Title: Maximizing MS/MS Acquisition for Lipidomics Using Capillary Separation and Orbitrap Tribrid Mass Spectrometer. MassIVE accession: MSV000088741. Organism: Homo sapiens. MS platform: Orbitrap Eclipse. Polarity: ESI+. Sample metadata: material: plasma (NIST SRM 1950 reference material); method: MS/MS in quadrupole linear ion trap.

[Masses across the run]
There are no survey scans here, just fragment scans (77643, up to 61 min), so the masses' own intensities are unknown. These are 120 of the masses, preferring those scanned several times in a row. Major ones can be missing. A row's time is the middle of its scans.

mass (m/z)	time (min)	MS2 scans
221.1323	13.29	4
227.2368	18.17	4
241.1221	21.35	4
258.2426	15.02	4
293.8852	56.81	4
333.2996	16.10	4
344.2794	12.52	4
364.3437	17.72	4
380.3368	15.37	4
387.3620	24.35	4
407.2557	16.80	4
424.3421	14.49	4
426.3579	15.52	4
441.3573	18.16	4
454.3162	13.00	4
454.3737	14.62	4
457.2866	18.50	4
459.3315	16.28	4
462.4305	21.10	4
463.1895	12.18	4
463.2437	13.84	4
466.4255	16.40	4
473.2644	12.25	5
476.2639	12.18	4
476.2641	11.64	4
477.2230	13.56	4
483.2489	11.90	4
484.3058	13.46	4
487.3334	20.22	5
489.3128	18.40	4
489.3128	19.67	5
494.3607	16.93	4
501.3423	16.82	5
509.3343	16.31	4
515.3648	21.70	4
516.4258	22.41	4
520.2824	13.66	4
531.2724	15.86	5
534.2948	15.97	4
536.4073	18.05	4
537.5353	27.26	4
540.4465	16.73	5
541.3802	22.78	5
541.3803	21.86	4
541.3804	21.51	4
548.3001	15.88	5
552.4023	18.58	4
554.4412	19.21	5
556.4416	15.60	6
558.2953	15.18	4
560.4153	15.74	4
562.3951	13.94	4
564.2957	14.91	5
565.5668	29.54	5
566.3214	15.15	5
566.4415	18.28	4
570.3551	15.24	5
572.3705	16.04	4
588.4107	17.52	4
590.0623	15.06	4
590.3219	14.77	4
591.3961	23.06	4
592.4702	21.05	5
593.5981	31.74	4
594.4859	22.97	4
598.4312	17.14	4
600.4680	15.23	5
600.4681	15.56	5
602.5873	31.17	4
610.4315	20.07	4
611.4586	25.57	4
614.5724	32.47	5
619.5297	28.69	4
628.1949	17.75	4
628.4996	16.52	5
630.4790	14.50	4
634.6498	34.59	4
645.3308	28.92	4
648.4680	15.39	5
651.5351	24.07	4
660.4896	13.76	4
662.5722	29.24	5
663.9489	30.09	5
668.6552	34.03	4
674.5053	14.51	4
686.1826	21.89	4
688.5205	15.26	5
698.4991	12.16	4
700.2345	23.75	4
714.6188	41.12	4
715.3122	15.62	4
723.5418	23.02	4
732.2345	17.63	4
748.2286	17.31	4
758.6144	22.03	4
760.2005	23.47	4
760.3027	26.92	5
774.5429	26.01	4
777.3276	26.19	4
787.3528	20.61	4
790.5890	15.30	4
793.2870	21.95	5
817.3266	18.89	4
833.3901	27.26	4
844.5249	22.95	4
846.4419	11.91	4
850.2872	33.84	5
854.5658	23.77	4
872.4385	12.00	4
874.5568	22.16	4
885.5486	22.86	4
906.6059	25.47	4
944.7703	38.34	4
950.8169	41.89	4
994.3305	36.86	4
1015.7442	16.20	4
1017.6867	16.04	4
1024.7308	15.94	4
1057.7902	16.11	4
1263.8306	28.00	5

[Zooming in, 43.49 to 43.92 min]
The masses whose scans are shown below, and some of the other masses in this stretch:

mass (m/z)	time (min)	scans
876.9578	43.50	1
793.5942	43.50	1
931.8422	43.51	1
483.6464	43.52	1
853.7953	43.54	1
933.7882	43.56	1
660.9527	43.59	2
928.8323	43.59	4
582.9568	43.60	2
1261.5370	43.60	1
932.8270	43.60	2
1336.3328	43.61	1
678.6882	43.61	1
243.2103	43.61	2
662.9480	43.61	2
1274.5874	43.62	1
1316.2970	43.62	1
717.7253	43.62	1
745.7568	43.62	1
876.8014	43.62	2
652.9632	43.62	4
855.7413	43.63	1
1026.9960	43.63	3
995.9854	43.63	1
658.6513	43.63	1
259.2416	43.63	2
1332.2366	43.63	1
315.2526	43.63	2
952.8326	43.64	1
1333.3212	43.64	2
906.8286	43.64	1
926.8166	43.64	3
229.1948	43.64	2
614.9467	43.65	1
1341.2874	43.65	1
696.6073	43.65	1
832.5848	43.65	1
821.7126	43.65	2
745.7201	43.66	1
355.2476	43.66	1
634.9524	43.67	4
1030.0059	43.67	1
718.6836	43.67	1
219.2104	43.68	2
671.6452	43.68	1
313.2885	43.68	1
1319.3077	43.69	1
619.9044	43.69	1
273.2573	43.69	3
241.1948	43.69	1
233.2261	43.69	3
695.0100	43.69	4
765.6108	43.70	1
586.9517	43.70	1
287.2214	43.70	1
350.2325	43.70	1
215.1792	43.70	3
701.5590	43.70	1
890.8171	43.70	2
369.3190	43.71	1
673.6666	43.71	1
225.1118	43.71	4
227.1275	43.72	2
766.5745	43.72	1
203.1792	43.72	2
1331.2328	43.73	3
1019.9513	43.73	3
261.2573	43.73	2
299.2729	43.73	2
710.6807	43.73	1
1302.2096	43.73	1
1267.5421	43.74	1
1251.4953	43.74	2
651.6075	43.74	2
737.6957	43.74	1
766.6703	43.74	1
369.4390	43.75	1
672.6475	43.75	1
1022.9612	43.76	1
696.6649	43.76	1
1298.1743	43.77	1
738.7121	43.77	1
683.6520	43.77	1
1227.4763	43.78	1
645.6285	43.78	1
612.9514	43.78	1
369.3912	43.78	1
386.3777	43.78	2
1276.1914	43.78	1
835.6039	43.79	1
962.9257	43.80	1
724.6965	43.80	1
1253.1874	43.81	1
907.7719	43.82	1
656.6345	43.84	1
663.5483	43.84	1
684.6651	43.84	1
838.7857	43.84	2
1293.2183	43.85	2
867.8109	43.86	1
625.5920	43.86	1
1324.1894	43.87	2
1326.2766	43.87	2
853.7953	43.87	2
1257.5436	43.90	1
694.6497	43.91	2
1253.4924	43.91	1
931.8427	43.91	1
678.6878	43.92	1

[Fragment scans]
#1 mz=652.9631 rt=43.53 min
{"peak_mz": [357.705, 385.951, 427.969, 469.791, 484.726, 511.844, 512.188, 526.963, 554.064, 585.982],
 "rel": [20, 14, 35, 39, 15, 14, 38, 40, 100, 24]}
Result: Reads as inorganic or metal-containing ion. (p = 0.65)

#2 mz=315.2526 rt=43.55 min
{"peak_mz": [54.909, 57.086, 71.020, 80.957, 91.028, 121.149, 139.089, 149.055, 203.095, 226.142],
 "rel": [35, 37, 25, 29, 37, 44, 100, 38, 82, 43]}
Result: Ion formula C18H35O4+; adduct and structure open. A better scan would help confirm this. Some main peaks are unassigned, so the spectrum may be mixed.

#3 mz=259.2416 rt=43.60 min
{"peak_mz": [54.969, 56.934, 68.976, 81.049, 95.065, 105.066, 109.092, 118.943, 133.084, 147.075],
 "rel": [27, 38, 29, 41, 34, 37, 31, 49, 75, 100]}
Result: Ion formula C19H31+; adduct and structure open. A better scan would help confirm this. Some main peaks are unassigned, so the spectrum may be mixed.

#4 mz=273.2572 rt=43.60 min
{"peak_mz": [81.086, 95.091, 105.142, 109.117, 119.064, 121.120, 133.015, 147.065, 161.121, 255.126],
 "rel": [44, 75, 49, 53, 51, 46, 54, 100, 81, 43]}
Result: No confident match or formula.

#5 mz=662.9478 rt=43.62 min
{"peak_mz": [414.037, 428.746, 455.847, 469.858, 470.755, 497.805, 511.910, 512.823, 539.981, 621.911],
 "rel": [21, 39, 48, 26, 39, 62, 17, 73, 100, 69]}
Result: Reads as inorganic or metal-containing ion. (p = 0.65)

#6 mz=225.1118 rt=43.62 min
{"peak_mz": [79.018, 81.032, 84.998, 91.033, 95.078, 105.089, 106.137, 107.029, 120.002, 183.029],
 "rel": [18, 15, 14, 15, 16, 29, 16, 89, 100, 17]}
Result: Tentative composition C12H17O4+. A better scan would help confirm this. Some main peaks are unassigned, so the spectrum may be mixed.

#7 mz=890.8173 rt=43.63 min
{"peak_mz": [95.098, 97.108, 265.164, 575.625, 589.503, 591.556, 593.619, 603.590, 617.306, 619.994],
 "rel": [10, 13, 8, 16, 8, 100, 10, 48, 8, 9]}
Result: Tentative composition C56H108NO6+. (p = 0.89). Likely class: Glycerolipids.
Peak formulas, by exact mass: 265.164: C12H25O6+

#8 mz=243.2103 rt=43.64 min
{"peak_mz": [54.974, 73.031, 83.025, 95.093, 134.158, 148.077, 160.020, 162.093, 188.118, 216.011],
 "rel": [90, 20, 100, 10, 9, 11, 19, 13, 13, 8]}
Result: Tentative composition C18H27+. A better scan would help confirm this. Some main peaks are unassigned, so the spectrum may be mixed.

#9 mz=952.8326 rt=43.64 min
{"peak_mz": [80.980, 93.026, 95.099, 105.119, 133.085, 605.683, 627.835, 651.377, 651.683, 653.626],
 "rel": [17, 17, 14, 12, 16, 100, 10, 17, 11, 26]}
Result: Ion formula C61H110NO6+; adduct and structure open.

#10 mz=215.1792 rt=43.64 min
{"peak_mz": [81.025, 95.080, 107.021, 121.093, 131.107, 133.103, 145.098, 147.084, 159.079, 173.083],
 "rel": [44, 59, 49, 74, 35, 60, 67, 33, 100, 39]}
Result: No annotation.

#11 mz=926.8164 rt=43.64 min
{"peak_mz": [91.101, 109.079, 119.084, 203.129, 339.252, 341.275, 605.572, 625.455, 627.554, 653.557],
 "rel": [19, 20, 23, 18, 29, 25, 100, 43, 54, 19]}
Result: Ion formula C59H108NO6+; adduct and structure open.

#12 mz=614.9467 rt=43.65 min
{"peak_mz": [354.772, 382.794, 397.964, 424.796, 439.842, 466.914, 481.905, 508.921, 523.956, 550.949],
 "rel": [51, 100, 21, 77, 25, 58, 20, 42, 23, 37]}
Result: Reads as inorganic or metal-containing ion. (p = 0.65)

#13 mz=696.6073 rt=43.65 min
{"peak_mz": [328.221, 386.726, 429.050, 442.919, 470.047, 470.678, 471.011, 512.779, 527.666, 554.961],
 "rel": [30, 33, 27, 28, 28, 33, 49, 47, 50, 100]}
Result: Reads as inorganic or metal-containing ion. (p = 0.65)

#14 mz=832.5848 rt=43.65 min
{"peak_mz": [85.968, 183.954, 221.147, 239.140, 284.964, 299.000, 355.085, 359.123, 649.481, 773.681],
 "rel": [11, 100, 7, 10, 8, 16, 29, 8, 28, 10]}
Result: Tentative composition C48H83NO8P+.

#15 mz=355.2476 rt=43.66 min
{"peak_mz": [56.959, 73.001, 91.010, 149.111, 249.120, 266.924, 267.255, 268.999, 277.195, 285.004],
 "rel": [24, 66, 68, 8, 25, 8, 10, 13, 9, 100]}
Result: Tentative composition C20H35O5+. This ion alone may not settle the call. Some main peaks are unassigned, so the spectrum may be mixed.

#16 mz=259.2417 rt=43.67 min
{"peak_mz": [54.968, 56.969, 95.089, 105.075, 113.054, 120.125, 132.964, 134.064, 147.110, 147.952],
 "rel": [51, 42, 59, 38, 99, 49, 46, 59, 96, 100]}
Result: Ion formula C19H31+; adduct and structure open. A better scan would help confirm this. Some main peaks are unassigned, so the spectrum may be mixed.

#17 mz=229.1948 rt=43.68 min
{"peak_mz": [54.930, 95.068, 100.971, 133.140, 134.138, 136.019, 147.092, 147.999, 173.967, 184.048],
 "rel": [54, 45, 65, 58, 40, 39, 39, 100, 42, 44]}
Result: Unassigned.

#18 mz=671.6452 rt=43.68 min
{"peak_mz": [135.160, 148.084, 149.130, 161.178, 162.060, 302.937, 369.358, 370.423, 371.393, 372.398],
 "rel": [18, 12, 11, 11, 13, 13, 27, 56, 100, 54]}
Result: No confident match or formula.

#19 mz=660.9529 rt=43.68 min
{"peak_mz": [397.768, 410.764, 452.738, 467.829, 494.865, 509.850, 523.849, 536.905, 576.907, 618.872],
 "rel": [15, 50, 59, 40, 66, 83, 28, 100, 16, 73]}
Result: Reads as inorganic or metal-containing ion. (p = 0.65)

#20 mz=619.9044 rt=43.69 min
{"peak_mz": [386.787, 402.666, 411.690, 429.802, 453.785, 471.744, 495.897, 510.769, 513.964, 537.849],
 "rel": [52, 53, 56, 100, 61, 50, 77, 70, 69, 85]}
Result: Reads as inorganic or metal-containing ion. (p = 0.65)

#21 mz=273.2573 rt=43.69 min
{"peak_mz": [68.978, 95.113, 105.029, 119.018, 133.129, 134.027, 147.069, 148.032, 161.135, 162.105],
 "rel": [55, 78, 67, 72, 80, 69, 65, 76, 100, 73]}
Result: Tentative composition C20H33+. A better scan would help confirm this. Some main peaks are unassigned, so the spectrum may be mixed.

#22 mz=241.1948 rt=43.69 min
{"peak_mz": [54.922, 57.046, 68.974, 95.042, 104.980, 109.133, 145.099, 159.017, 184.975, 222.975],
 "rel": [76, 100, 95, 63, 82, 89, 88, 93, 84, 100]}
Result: Not annotated.

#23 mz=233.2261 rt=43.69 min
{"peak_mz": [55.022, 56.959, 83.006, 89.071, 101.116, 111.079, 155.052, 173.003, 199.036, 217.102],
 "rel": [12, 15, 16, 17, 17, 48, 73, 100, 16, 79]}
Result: Unassigned.

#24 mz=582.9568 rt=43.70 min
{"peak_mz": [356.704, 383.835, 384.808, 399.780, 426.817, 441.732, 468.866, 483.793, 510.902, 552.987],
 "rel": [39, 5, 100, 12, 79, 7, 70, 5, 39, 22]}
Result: Reads as inorganic or metal-containing ion. (p = 0.65)

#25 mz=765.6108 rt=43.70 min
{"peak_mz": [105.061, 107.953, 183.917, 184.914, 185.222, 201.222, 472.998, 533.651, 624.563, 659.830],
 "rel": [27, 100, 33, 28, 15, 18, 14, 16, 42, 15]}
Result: Tentative composition C41H86N2O8P+. Some main peaks are unassigned, so the spectrum may be mixed.

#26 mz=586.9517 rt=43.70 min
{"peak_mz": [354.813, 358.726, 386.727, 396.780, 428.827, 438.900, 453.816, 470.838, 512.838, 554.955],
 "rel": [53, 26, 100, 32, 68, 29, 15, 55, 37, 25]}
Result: Reads as inorganic or metal-containing ion. (p = 0.65)

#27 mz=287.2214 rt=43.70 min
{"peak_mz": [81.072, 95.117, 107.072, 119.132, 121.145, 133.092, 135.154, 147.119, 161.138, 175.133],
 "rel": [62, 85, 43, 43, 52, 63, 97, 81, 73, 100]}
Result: Tentative composition C16H31O4+. Some main peaks are unassigned, so the spectrum may be mixed.

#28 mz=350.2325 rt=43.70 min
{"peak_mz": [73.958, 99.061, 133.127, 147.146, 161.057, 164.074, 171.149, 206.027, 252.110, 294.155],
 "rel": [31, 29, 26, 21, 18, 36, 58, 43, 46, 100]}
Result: Tentative composition C20H32NO4+. Some main peaks are unassigned, so the spectrum may be mixed.

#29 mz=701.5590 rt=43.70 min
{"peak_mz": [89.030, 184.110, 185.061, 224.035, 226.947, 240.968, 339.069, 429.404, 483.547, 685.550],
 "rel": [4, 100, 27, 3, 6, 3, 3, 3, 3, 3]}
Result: A weak lead: SM 34:2;O2, C39H77N2O6P, [M+H]+. (p = 0.57).
Peak formulas, by exact mass: 184.110: C6H19NO3P+

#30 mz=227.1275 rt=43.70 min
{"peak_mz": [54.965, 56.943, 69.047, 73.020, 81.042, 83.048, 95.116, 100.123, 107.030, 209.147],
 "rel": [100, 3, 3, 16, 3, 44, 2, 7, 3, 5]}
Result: Ion formula C12H19O4+; adduct and structure open. A better scan would help confirm this. Some main peaks are unassigned, so the spectrum may be mixed.

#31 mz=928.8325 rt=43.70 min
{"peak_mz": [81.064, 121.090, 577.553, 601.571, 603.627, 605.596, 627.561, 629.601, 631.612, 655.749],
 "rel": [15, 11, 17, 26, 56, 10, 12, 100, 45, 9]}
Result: Tentative composition C59H110NO6+.

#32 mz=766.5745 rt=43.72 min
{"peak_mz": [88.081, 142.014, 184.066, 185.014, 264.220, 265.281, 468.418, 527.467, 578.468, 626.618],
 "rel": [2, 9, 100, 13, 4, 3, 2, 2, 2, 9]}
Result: Tentative composition C44H81NO7P+.

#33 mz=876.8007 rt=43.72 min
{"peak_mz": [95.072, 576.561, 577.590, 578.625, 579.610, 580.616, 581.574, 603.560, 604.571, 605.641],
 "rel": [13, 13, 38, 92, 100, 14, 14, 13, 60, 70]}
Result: Tentative composition C55H106NO6+.

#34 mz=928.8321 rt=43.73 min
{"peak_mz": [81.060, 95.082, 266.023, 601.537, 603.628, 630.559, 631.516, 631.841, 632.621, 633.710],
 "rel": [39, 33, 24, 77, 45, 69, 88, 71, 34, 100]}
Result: Tentative composition C59H110NO6+.

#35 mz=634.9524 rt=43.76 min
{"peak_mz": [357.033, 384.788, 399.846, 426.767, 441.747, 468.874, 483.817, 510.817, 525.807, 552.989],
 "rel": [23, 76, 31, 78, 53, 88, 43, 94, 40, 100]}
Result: Reads as inorganic or metal-containing ion. (p = 0.65)

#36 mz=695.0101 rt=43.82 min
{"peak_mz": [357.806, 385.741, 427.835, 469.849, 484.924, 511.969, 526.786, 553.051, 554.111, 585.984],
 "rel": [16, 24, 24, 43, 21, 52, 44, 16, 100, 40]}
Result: Reads as inorganic or metal-containing ion. (p = 0.65)

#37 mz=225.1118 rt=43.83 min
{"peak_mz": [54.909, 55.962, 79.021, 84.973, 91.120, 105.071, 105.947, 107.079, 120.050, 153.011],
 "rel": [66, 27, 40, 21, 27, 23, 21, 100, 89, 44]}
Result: Tentative composition C12H17O4+. A better scan would help confirm this. Some main peaks are unassigned, so the spectrum may be mixed.

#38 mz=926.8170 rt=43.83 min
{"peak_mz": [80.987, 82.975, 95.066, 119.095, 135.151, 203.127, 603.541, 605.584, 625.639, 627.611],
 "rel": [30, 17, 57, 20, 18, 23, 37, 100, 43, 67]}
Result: Ion formula C59H108NO6+; adduct and structure open.

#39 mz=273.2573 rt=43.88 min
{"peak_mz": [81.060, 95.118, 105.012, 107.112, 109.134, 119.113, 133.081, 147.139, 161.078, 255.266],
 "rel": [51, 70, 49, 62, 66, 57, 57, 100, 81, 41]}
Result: Tentative composition C20H33+. A better scan would help confirm this. Some main peaks are unassigned, so the spectrum may be mixed.

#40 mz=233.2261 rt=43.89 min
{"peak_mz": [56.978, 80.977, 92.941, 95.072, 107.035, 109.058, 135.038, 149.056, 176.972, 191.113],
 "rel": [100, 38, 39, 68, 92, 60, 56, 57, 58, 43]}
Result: Unknown.

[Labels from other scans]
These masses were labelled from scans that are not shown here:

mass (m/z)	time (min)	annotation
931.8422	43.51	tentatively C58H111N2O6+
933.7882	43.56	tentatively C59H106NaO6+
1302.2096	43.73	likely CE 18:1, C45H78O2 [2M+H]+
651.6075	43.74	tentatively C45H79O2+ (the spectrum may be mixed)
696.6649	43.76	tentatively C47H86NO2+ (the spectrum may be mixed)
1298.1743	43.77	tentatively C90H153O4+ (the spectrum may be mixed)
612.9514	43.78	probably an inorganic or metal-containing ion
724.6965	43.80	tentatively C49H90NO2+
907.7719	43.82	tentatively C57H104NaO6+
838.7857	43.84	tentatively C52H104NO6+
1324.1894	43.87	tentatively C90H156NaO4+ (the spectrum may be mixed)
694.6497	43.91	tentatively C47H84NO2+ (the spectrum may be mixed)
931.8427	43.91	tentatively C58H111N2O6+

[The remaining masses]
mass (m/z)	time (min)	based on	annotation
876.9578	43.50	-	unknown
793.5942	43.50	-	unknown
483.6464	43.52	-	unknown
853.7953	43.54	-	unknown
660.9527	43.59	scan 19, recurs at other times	probably an inorganic or metal-containing ion (perhaps background, or a peak's tail)
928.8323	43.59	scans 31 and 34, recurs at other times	tentatively C59H110NO6+ (perhaps background, or a peak's tail)
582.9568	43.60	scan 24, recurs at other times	probably an inorganic or metal-containing ion (perhaps background, or a peak's tail)
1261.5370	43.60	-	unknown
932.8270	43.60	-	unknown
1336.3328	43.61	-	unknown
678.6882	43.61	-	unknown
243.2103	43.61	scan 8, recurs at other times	tentatively C18H27+ (the spectrum may be mixed) (perhaps background, or a peak's tail)
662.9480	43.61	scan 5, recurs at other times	probably an inorganic or metal-containing ion (perhaps background, or a peak's tail)
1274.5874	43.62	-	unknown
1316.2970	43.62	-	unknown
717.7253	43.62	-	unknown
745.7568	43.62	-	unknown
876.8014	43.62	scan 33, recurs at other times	tentatively C55H106NO6+ (perhaps background, or a peak's tail)
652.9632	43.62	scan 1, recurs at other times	probably an inorganic or metal-containing ion (perhaps background, or a peak's tail)
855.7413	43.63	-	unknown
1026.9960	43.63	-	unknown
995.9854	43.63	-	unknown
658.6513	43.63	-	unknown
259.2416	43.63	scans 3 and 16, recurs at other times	probably C19H31+ (the spectrum may be mixed) (perhaps background, or a peak's tail)
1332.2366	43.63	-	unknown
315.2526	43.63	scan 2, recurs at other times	probably C18H35O4+ (the spectrum may be mixed) (perhaps background, or a peak's tail)
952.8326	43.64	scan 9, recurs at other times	probably C61H110NO6+ (perhaps background, or a peak's tail)
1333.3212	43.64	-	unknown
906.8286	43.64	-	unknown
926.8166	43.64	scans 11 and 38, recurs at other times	probably C59H108NO6+ (perhaps background, or a peak's tail)
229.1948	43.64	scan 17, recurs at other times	unknown (perhaps background, or a peak's tail)
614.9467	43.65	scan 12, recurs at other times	probably an inorganic or metal-containing ion (perhaps background, or a peak's tail)
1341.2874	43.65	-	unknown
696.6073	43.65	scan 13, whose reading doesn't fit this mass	unknown
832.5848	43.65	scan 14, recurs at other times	tentatively C48H83NO8P+ (perhaps background, or a peak's tail)
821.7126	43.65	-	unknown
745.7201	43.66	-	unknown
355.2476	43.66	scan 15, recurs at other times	tentatively C20H35O5+ (the spectrum may be mixed) (perhaps background, or a peak's tail)
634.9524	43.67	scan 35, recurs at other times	probably an inorganic or metal-containing ion (perhaps background, or a peak's tail)
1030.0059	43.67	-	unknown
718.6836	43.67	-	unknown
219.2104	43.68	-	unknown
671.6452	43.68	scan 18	unknown
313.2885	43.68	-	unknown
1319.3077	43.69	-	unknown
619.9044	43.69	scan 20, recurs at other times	probably an inorganic or metal-containing ion (perhaps background, or a peak's tail)
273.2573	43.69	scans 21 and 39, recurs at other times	tentatively C20H33+ (the spectrum may be mixed) (perhaps background, or a peak's tail)
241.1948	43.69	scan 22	unknown
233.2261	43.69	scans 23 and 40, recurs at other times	unknown (perhaps background, or a peak's tail)
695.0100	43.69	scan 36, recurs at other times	probably an inorganic or metal-containing ion (perhaps background, or a peak's tail)
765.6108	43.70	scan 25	tentatively C41H86N2O8P+ (the spectrum may be mixed)
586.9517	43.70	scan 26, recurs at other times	probably an inorganic or metal-containing ion (perhaps background, or a peak's tail)
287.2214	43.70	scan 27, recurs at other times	tentatively C16H31O4+ (the spectrum may be mixed) (perhaps background, or a peak's tail)
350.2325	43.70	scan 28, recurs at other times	tentatively C20H32NO4+ (the spectrum may be mixed) (perhaps background, or a peak's tail)
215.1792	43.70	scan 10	unknown
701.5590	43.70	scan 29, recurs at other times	tentatively SM 34:2;O2, C39H77N2O6P [M+H]+ (perhaps background, or a peak's tail)
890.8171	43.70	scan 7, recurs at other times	tentatively C56H108NO6+ (perhaps background, or a peak's tail)
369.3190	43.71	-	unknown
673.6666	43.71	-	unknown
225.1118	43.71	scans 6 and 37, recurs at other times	tentatively C12H17O4+ (the spectrum may be mixed) (perhaps background, or a peak's tail)
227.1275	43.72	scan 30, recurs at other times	probably C12H19O4+ (the spectrum may be mixed) (perhaps background, or a peak's tail)
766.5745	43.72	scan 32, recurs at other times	tentatively C44H81NO7P+ (perhaps background, or a peak's tail)
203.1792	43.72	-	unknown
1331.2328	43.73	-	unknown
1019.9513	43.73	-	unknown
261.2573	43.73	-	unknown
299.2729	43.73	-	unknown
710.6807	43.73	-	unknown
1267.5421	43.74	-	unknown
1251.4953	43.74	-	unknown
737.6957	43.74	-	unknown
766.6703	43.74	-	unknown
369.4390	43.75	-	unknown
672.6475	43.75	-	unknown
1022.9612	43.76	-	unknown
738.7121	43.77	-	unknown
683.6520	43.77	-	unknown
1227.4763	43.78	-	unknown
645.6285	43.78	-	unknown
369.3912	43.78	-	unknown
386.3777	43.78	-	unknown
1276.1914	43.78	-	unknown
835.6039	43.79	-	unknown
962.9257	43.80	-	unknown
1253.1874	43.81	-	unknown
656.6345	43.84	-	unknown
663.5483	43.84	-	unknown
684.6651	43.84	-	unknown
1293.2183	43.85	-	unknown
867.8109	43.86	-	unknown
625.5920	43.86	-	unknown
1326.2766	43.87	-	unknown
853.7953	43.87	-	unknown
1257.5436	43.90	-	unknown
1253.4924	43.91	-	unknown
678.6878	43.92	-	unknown